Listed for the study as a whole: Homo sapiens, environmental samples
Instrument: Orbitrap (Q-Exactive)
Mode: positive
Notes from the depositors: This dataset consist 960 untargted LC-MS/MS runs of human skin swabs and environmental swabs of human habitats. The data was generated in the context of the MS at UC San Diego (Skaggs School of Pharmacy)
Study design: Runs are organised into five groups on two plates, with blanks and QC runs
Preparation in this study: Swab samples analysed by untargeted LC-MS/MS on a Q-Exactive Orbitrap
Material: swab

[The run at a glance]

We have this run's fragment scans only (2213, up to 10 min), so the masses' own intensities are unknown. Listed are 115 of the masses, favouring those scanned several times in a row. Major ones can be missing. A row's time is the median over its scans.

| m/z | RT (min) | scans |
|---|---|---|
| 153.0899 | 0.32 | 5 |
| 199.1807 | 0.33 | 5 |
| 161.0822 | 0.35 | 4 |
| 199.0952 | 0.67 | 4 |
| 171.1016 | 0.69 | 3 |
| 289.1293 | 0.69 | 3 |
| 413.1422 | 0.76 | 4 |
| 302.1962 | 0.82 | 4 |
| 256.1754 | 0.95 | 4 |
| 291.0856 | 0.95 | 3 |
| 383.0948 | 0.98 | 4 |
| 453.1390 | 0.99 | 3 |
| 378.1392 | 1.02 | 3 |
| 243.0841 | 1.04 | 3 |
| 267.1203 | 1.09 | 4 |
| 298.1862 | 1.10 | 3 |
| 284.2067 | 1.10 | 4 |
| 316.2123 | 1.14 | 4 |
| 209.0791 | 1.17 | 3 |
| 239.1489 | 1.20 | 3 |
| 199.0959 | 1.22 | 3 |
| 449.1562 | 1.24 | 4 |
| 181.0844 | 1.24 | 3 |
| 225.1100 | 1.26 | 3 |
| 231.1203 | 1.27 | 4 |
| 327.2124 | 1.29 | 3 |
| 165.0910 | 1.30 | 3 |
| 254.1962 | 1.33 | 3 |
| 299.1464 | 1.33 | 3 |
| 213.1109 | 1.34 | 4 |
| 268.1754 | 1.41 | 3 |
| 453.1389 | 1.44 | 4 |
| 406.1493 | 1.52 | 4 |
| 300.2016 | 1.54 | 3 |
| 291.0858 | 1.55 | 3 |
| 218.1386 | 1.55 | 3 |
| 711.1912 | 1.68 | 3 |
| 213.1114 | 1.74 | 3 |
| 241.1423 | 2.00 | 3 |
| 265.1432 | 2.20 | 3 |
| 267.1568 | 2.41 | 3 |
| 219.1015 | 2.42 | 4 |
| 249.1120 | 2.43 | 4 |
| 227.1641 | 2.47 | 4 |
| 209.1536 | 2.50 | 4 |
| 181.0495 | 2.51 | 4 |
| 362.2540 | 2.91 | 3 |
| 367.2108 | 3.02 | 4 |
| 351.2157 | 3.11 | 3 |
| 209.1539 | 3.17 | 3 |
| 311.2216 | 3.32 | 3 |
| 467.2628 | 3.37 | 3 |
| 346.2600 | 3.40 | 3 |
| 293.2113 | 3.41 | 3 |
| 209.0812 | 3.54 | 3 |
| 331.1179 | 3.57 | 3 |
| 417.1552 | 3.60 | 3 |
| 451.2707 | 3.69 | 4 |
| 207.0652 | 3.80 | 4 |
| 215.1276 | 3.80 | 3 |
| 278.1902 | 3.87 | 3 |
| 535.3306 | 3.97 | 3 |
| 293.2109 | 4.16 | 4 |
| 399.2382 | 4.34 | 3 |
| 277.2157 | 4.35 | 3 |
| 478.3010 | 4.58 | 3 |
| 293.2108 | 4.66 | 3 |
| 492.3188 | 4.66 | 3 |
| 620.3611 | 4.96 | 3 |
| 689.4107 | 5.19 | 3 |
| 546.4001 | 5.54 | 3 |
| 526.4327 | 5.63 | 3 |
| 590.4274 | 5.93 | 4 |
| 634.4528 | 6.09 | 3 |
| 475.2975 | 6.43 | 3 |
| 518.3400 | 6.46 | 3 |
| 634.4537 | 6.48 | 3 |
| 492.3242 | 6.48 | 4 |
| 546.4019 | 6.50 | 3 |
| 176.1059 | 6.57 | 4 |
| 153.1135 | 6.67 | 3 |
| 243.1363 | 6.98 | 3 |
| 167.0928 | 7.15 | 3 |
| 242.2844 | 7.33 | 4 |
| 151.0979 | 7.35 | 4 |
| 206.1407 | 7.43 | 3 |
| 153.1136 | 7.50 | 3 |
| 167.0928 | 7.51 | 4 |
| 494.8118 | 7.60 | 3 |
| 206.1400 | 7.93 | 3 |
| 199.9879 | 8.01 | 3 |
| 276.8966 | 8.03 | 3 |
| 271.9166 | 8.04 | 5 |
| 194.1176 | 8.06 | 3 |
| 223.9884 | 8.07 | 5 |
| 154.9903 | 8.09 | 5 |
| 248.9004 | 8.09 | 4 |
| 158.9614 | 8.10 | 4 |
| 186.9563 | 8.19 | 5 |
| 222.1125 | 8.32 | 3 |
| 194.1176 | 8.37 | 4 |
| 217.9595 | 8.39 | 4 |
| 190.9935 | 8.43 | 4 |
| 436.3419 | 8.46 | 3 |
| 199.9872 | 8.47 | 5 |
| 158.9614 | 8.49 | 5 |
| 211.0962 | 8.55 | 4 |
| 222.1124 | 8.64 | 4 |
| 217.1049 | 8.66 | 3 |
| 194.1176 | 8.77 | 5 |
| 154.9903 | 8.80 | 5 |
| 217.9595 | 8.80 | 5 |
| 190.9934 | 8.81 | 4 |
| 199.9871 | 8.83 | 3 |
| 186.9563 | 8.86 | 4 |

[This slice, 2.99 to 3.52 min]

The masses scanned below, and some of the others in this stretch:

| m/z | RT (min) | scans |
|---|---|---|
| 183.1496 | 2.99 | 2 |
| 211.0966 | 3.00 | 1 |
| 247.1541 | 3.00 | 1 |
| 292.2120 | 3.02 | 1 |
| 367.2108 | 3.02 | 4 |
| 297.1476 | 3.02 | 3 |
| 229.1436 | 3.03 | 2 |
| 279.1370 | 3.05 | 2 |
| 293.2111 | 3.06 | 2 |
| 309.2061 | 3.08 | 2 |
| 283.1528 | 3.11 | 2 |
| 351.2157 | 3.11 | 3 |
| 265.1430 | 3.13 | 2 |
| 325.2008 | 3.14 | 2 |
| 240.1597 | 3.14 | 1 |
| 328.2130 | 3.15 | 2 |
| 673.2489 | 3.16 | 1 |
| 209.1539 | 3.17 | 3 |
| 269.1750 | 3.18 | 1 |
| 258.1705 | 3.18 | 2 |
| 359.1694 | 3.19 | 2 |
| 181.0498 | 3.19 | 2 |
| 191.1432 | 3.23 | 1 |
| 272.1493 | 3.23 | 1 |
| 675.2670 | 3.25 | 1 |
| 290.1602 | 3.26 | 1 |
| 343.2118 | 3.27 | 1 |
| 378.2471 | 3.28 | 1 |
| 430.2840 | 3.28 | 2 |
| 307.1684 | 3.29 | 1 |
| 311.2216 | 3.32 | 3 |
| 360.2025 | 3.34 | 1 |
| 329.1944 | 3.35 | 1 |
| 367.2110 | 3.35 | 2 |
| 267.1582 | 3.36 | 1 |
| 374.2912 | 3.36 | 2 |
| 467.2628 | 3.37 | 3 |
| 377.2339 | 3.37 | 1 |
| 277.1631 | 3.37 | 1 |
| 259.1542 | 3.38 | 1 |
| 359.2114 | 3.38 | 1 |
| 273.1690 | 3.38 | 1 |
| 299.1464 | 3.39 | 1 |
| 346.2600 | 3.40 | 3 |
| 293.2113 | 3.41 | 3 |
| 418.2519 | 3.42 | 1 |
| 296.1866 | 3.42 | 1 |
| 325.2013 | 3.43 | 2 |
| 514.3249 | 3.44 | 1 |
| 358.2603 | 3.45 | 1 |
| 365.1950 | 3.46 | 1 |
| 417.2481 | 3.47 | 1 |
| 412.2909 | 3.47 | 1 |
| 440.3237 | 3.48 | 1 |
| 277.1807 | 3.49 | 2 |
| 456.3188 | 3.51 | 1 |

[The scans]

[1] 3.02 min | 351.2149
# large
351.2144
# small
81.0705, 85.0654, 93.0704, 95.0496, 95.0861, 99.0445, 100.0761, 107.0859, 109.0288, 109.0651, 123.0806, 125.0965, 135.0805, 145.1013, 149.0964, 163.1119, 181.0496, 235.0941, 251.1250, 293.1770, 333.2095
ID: Ion C18H32NaO5+, likely [M+Na]+ of C18H32O5; structure open. This scan alone may not settle the call. Estimated probability 0.92.
Assigned peaks: 351.2144 C18H32NaO5+ (precursor); 251.1250 C12H20NaO4+; 235.0941 C11H16NaO4+; 163.1119 C11H15O+; 149.0964 C10H13O+; 145.1013 C11H13+; 109.0651 C7H9O+; 109.0288 C6H5O2+; 107.0859 C8H11+; 99.0445 C5H7O2+; 95.0861 C7H11+; 95.0496 C6H7O+; 93.0704 C7H9+; 85.0654 C5H9O+; 81.0705 C6H9+

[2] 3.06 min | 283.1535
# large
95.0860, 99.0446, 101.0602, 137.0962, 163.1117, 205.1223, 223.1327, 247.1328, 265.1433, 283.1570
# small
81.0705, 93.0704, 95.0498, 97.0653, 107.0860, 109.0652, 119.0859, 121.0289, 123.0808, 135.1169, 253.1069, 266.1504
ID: Ion formula C15H23O5+; adduct and structure open. Estimated probability 1.00.
Assigned peaks: 283.1570 C15H23O5+ (precursor); 266.1504 C15H22O4+•; 265.1433 C15H21O4+ (H2O lost); 253.1069 C13H17O5+ (C2H6 lost); 247.1328 C15H19O3+ (2 H2O lost); 223.1327 C13H19O3+ (C2H4O2 lost); 205.1223 C13H17O2+ (C2H6O3 lost); 163.1117 C11H15O+; 137.0962 C9H13O+; 135.1169 C10H15+; 121.0289 C7H5O2+; 119.0859 C9H11+; 109.0652 C7H9O+; 107.0860 C8H11+; 101.0602 C5H9O2+; 99.0446 C5H7O2+; 97.0653 C6H9O+; 95.0860 C7H11+; 95.0498 C6H7O+; 93.0704 C7H9+; 81.0705 C6H9+

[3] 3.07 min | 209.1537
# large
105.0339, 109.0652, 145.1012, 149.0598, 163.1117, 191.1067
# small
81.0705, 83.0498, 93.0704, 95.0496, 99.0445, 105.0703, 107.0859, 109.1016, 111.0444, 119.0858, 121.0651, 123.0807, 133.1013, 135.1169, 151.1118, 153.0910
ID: Ion C13H21O2+, likely [M+H]+ of C13H20O2; structure open. Estimated probability 0.94.
Assigned peaks: 163.1117 C11H15O+ (C2H6O lost); 153.0910 C9H13O2+ (C4H8 lost); 151.1118 C10H15O+ (C3H6O lost); 145.1012 C11H13+; 135.1169 C10H15+ (C3H6O2 lost); 121.0651 C8H9O+ (C5H12O lost); 119.0858 C9H11+ (C4H10O2 lost); 111.0444 C6H7O2+ (C7H14 lost); 109.1016 C8H13+; 109.0652 C7H9O+; 107.0859 C8H11+; 105.0703 C8H9+; 105.0339 C7H5O+; 99.0445 C5H7O2+; 95.0496 C6H7O+; 93.0704 C7H9+; 83.0498 C5H7O+; 81.0705 C6H9+

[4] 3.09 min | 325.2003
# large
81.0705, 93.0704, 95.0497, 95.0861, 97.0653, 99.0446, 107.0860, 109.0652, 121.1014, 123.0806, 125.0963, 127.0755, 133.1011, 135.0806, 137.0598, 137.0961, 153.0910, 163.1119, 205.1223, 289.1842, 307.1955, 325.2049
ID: Ion formula C18H29O5+; adduct and structure open. Estimated probability 0.92.
Assigned peaks: 325.2049 C18H29O5+ (precursor); 205.1223 C13H17O2+; 163.1119 C11H15O+; 153.0910 C9H13O2+; 137.0961 C9H13O+; 137.0598 C8H9O2+; 127.0755 C7H11O2+; 121.1014 C9H13+; 109.0652 C7H9O+; 107.0860 C8H11+; 99.0446 C5H7O2+; 97.0653 C6H9O+; 95.0861 C7H11+; 95.0497 C6H7O+; 93.0704 C7H9+; 81.0705 C6H9+

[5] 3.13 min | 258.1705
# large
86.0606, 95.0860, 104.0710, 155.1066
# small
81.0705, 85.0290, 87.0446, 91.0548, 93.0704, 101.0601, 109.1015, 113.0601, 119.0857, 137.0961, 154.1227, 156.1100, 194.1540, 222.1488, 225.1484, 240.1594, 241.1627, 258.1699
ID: Ion C13H24NO4+, likely [M+H]+ of C13H23NO4; structure open. Estimated probability 0.89.
Assigned peaks: 258.1699 C13H24NO4+ (precursor); 240.1594 C13H22NO3+ (H2O lost); 222.1488 C13H20NO2+ (2 H2O lost); 155.1066 C9H15O2+; 154.1227 C9H16NO+; 137.0961 C9H13O+; 119.0857 C9H11+; 113.0601 C6H9O2+; 109.1015 C8H13+; 104.0710 C4H10NO2+; 101.0601 C5H9O2+; 95.0860 C7H11+; 93.0704 C7H9+; 87.0446 C4H7O2+; 86.0606 C4H8NO+; 85.0290 C4H5O2+

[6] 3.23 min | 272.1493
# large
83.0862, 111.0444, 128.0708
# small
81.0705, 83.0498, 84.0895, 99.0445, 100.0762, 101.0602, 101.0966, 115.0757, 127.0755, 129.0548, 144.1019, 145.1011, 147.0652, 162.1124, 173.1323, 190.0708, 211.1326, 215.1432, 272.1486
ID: Ion formula probably C13H22NO5+. Estimated probability 0.82.
Assigned peaks: 272.1486 C13H22NO5+ (precursor); 211.1326 C12H19O3+ (CH3NO2 lost); 162.1124 C7H16NO3+; 147.0652 C6H11O4+; 145.1011 C11H13+; 144.1019 C7H14NO2+; 129.0548 C6H9O3+; 128.0708 C6H10NO2+; 127.0755 C7H11O2+; 115.0757 C6H11O2+; 111.0444 C6H7O2+; 101.0966 C6H13O+; 101.0602 C5H9O2+; 100.0762 C5H10NO+; 99.0445 C5H7O2+; 83.0862 C6H11+; 83.0498 C5H7O+; 81.0705 C6H9+

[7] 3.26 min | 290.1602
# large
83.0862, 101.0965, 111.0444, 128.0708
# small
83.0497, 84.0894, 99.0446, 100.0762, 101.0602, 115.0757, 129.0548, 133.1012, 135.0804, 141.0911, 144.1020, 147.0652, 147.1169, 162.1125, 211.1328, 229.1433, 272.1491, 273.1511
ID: Ion C13H24NO6+, likely [M+H]+ of C13H23NO6; structure open. Estimated probability 0.89.
Assigned peaks: 272.1491 C13H22NO5+ (H2O lost); 229.1433 C12H21O4+ (CH3NO2 lost); 211.1328 C12H19O3+ (CH5NO3 lost); 162.1125 C7H16NO3+; 147.1169 C11H15+; 147.0652 C6H11O4+; 144.1020 C7H14NO2+; 141.0911 C8H13O2+; 129.0548 C6H9O3+; 128.0708 C6H10NO2+; 115.0757 C6H11O2+; 111.0444 C6H7O2+; 101.0965 C6H13O+; 101.0602 C5H9O2+; 100.0762 C5H10NO+; 99.0446 C5H7O2+; 83.0862 C6H11+; 83.0497 C5H7O+

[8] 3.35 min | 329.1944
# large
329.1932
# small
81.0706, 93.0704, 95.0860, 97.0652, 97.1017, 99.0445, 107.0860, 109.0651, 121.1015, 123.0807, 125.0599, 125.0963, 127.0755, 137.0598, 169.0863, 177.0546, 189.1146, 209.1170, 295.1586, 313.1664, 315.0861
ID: By mass alone: 127.0755 C7H11O2+, 125.0599 C7H9O2+, 121.1015 C9H13+, 109.0651 C7H9O+, 107.0860 C8H11+, 99.0445 C5H7O2+, 97.1017 C7H13+, 97.0652 C6H9O+, 95.0860 C7H11+, 93.0704 C7H9+, 81.0706 C6H9+. No formula scored well. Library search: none.

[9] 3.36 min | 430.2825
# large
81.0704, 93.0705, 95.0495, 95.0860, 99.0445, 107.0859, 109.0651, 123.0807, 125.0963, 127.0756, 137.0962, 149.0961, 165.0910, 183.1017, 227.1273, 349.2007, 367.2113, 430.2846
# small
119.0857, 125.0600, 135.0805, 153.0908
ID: By mass alone: 137.0962 C9H13O+, 127.0756 C7H11O2+, 125.0600 C7H9O2+, 119.0857 C9H11+, 109.0651 C7H9O+, 107.0859 C8H11+, 99.0445 C5H7O2+, 95.0860 C7H11+, 95.0495 C6H7O+, 93.0705 C7H9+, 81.0704 C6H9+. No formula scored well. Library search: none.

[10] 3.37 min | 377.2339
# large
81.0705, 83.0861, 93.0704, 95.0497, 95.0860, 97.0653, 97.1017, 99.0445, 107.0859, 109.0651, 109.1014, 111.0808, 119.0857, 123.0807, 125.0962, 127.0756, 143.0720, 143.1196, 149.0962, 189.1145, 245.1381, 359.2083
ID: Ion formula probably C22H33O5+. This scan alone may not settle the call. Estimated probability 0.68.
Assigned peaks: 245.1381 C12H21O5+; 149.0962 C10H13O+; 127.0756 C7H11O2+; 119.0857 C9H11+; 111.0808 C7H11O+; 109.1014 C8H13+; 109.0651 C7H9O+; 107.0859 C8H11+; 99.0445 C5H7O2+; 97.1017 C7H13+; 97.0653 C6H9O+; 95.0860 C7H11+; 95.0497 C6H7O+; 93.0704 C7H9+; 83.0861 C6H11+; 81.0705 C6H9+

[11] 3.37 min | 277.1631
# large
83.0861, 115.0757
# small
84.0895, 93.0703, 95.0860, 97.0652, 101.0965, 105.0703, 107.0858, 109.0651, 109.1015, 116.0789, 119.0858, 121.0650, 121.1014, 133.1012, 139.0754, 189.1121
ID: Ion C13H25O6+, likely [M+H]+ of C13H24O6; structure open. Estimated probability 0.87.
Assigned peaks: 115.0757 C6H11O2+; 101.0965 C6H13O+; 97.0652 C6H9O+; 83.0861 C6H11+

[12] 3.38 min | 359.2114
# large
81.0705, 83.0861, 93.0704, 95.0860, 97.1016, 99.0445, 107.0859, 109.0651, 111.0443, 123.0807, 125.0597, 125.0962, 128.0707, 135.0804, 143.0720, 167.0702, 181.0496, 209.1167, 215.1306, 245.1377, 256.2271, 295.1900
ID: By mass alone: 128.0707 C6H10NO2+, 111.0443 C6H7O2+, 109.0651 C7H9O+, 107.0859 C8H11+, 99.0445 C5H7O2+, 97.1016 C7H13+, 95.0860 C7H11+, 93.0704 C7H9+, 83.0861 C6H11+, 81.0705 C6H9+. No formula scored well. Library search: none.

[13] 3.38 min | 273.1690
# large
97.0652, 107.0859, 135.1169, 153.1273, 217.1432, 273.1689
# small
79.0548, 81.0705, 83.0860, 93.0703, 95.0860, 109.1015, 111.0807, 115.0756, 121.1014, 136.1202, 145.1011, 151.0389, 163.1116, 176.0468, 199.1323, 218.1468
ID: Ion formula C14H25O5+; adduct and structure open. This scan alone may not settle the call. Estimated probability 0.92.
Assigned peaks: 273.1689 C14H25O5+ (precursor); 217.1432 C11H21O4+ (C3H4O lost); 199.1323 C11H19O3+ (C3H6O2 lost); 163.1116 C11H15O+; 153.1273 C10H17O+; 145.1011 C11H13+; 135.1169 C10H15+; 121.1014 C9H13+; 115.0756 C6H11O2+; 111.0807 C7H11O+; 109.1015 C8H13+; 107.0859 C8H11+; 97.0652 C6H9O+; 95.0860 C7H11+; 93.0703 C7H9+; 83.0860 C6H11+; 81.0705 C6H9+; 79.0548 C6H7+

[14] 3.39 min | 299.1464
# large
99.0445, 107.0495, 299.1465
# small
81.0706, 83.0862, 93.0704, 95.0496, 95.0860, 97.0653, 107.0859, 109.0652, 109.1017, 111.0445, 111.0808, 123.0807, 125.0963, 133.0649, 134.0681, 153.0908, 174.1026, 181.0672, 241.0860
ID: Ion C13H24NaO6+, likely [M+Na]+ of C13H24O6; structure open. Another ion of the same compound would help confirm this. Estimated probability 0.81.
Assigned peaks: 299.1465 C13H24NaO6+ (precursor); 153.0908 C9H13O2+; 133.0649 C9H9O+; 111.0808 C7H11O+; 111.0445 C6H7O2+; 109.1017 C8H13+; 109.0652 C7H9O+; 107.0859 C8H11+; 107.0495 C7H7O+; 99.0445 C5H7O2+; 97.0653 C6H9O+; 95.0860 C7H11+; 95.0496 C6H7O+; 93.0704 C7H9+; 83.0862 C6H11+; 81.0706 C6H9+

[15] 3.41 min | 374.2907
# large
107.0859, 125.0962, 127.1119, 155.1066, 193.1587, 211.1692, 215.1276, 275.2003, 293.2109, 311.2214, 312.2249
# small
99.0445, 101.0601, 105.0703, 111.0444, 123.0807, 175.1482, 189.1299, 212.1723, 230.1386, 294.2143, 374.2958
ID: Ion formula probably C20H40NO5+. This scan alone may not settle the call. Estimated probability 0.89.
Assigned peaks: 311.2214 C18H31O4+; 293.2109 C18H29O3+; 275.2003 C18H27O2+; 230.1386 C11H20NO4+; 215.1276 C11H19O4+; 211.1692 C13H23O2+; 193.1587 C13H21O+; 175.1482 C13H19+; 155.1066 C9H15O2+; 127.1119 C8H15O+; 111.0444 C6H7O2+; 107.0859 C8H11+; 105.0703 C8H9+; 101.0601 C5H9O2+; 99.0445 C5H7O2+

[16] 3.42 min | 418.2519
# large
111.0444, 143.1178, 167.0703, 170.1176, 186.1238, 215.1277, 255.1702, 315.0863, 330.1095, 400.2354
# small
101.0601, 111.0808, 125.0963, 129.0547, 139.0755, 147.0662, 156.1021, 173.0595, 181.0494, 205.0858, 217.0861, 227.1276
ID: By mass alone: 156.1021 C8H14NO2+, 129.0547 C6H9O3+, 111.0808 C7H11O+, 111.0444 C6H7O2+, 101.0601 C5H9O2+. No formula scored well. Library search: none.

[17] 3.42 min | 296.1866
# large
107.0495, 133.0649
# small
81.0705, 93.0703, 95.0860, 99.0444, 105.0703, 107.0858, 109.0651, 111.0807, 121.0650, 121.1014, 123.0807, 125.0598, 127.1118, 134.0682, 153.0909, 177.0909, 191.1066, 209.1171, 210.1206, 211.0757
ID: Ion formula probably C16H26NO4+. Estimated probability 0.77.
Assigned peaks: 209.1171 C12H17O3+ (C4H9NO lost); 191.1066 C12H15O2+; 177.0909 C11H13O2+; 133.0649 C9H9O+; 125.0598 C7H9O2+; 109.0651 C7H9O+; 107.0495 C7H7O+; 105.0703 C8H9+; 95.0860 C7H11+

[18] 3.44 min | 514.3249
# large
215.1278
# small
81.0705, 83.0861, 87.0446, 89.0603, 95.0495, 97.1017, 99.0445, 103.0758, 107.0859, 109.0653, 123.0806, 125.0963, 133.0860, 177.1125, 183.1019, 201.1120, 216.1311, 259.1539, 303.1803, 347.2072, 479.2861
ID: Ion C23H48NO11+, likely [M+NH4]+ of C23H44O11; structure open. Estimated probability 0.78.
Assigned peaks: 479.2861 C23H43O10+ (H2O + NH3 lost); 259.1539 C13H23O5+; 215.1278 C11H19O4+; 201.1120 C10H17O4+; 183.1019 C10H15O3+; 107.0859 C8H11+; 103.0758 C5H11O2+; 99.0445 C5H7O2+; 97.1017 C7H13+; 89.0603 C4H9O2+; 87.0446 C4H7O2+

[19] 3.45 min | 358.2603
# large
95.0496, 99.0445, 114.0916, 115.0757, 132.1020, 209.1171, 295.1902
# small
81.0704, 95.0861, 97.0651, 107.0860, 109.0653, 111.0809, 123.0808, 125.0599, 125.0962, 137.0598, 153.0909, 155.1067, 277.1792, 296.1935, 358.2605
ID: Ion formula probably C19H36NO5+. This scan alone may not settle the call. Estimated probability 0.73.
Assigned peaks: 358.2605 C19H36NO5+ (precursor); 295.1902 C17H27O4+; 277.1792 C17H25O3+; 155.1067 C9H15O2+; 153.0909 C9H13O2+; 137.0598 C8H9O2+; 125.0599 C7H9O2+; 115.0757 C6H11O2+; 111.0809 C7H11O+; 109.0653 C7H9O+; 107.0860 C8H11+; 99.0445 C5H7O2+; 97.0651 C6H9O+; 95.0861 C7H11+; 95.0496 C6H7O+; 81.0704 C6H9+

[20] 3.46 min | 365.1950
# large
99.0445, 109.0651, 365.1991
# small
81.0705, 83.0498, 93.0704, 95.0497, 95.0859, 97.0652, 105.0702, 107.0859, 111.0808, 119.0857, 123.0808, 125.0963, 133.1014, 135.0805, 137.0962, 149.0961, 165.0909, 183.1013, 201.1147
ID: Tentative formulas, best first: C20H29O6+, score 0.80. Top candidate: [M+H]+ of C20H28O6. Under C20H29O6+: assigned product ions: 183.1013 C10H15O3+, 165.0909 C10H13O2+, 149.0961 C10H13O+, 137.0962 C9H13O+, 119.0857 C9H11+, 111.0808 C7H11O+, 109.0651 C7H9O+, 107.0859 C8H11+, 105.0702 C8H9+, 99.0445 C5H7O2+, 97.0652 C6H9O+, 95.0859 C7H11+, 95.0497 C6H7O+, 93.0704 C7H9+, 83.0498 C5H7O+, 81.0705 C6H9+. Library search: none.

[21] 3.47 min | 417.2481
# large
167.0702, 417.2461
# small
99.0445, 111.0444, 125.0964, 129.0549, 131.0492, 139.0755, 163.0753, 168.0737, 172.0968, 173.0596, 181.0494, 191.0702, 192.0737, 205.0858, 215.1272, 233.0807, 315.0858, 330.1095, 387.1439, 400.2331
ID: By mass alone: 129.0549 C6H9O3+, 111.0444 C6H7O2+, 99.0445 C5H7O2+. No formula scored well. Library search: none.

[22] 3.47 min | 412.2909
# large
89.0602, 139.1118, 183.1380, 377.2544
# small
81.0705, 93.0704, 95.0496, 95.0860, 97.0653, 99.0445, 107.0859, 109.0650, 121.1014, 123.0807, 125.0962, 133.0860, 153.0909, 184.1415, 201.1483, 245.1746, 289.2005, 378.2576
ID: Ion C19H42NO8+, likely [M+NH4]+ of C19H38O8; structure open. Estimated probability 0.77.
Assigned peaks: 377.2544 C19H37O7+ (H2O + NH3 lost); 201.1483 C11H21O3+; 183.1380 C11H19O2+; 153.0909 C9H13O2+; 139.1118 C9H15O+; 121.1014 C9H13+; 109.0650 C7H9O+; 107.0859 C8H11+; 99.0445 C5H7O2+; 97.0653 C6H9O+; 95.0860 C7H11+; 95.0496 C6H7O+; 93.0704 C7H9+; 89.0602 C4H9O2+; 81.0705 C6H9+

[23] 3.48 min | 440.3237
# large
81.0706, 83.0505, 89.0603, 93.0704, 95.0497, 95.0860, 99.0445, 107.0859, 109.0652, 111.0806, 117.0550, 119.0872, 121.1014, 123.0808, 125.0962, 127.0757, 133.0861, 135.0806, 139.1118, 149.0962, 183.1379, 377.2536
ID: By mass alone: 127.0757 C7H11O2+, 121.1014 C9H13+, 117.0550 C5H9O3+, 111.0806 C7H11O+, 109.0652 C7H9O+, 107.0859 C8H11+, 99.0445 C5H7O2+, 95.0860 C7H11+, 95.0497 C6H7O+, 93.0704 C7H9+, 89.0603 C4H9O2+, 81.0706 C6H9+. Possible markers: 89.0603 (polyethylene glycol unit). No formula scored well. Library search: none.

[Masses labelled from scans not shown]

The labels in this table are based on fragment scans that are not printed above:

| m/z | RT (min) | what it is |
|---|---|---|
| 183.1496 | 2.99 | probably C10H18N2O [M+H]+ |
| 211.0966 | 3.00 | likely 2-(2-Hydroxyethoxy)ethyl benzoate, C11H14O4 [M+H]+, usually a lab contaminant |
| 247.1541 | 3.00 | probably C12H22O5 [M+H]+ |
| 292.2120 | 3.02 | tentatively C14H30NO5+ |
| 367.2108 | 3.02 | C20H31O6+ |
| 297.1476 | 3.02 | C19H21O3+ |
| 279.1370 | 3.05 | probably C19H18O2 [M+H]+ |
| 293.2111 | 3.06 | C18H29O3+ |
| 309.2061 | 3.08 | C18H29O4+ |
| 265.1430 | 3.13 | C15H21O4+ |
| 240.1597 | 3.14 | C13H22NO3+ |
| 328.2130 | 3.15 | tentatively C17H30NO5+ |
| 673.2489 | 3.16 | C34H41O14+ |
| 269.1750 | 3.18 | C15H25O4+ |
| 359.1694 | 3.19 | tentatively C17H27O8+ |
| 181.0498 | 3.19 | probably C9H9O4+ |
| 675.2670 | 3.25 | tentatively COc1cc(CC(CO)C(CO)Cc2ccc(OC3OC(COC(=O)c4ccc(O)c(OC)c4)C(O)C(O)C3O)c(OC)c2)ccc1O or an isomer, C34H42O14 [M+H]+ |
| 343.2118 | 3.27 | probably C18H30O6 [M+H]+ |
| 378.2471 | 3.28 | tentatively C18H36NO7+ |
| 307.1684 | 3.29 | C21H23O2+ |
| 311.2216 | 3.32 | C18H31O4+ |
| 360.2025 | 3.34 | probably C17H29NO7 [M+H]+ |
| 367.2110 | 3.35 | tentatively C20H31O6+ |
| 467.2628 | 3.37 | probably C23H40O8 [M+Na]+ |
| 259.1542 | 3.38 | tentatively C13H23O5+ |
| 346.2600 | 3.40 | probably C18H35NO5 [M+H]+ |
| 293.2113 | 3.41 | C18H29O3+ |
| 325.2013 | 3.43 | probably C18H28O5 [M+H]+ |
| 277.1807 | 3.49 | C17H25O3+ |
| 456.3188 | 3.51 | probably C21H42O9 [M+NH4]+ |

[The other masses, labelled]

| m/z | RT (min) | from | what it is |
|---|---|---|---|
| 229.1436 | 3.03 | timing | probably [M+H-H2O]+ of the molecule that gives 247.1541 (C12H22O5) |
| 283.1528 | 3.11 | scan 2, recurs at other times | C15H23O5+ (perhaps background, or a peak's tail) |
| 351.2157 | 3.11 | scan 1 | probably C18H32O5 [M+Na]+ |
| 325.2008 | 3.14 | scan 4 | C18H29O5+ |
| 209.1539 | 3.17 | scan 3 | probably C13H20O2 [M+H]+ |
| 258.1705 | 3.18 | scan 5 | probably C13H23NO4 [M+H]+ |
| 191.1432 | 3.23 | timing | probably [M+H-H2O]+ of the molecule that gives 209.1539 (C13H20O2) |
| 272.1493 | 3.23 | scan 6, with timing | probably [M+H-H2O]+ of the molecule that gives 290.1602 (C13H23NO6) |
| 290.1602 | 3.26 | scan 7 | probably C13H23NO6 [M+H]+ |
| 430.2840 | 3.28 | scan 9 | unlabelled |
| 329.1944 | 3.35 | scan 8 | unlabelled |
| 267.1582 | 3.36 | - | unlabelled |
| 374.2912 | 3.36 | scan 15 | tentatively C20H40NO5+ |
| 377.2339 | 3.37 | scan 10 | tentatively C22H33O5+ |
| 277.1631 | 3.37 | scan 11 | probably C13H24O6 [M+H]+ |
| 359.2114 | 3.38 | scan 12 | unlabelled |
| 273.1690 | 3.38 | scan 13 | probably C14H25O5+ |
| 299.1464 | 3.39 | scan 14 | probably C13H24O6 [M+Na]+ |
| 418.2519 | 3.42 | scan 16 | unlabelled |
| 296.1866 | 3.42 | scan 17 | tentatively C16H26NO4+ |
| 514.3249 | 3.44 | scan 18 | probably C23H44O11 [M+NH4]+ |
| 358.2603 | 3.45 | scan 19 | tentatively C19H36NO5+ |
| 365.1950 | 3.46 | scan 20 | unlabelled |
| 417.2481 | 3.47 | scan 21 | unlabelled |
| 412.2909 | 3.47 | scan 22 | probably C19H38O8 [M+NH4]+ |
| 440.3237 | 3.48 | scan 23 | unlabelled |

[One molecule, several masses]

- At 3.00 min, 2 masses probably come from one molecule, C12H22O5: 247.1541 [M+H]+ and 229.1436 [M+H-H2O]+.
- At 3.17 min, 2 masses probably come from one molecule, C13H20O2: 209.1539 [M+H]+ and 191.1432 [M+H-H2O]+.
- At 3.26 min, 2 masses probably come from one molecule, C13H23NO6: 290.1602 [M+H]+ and 272.1493 [M+H-H2O]+.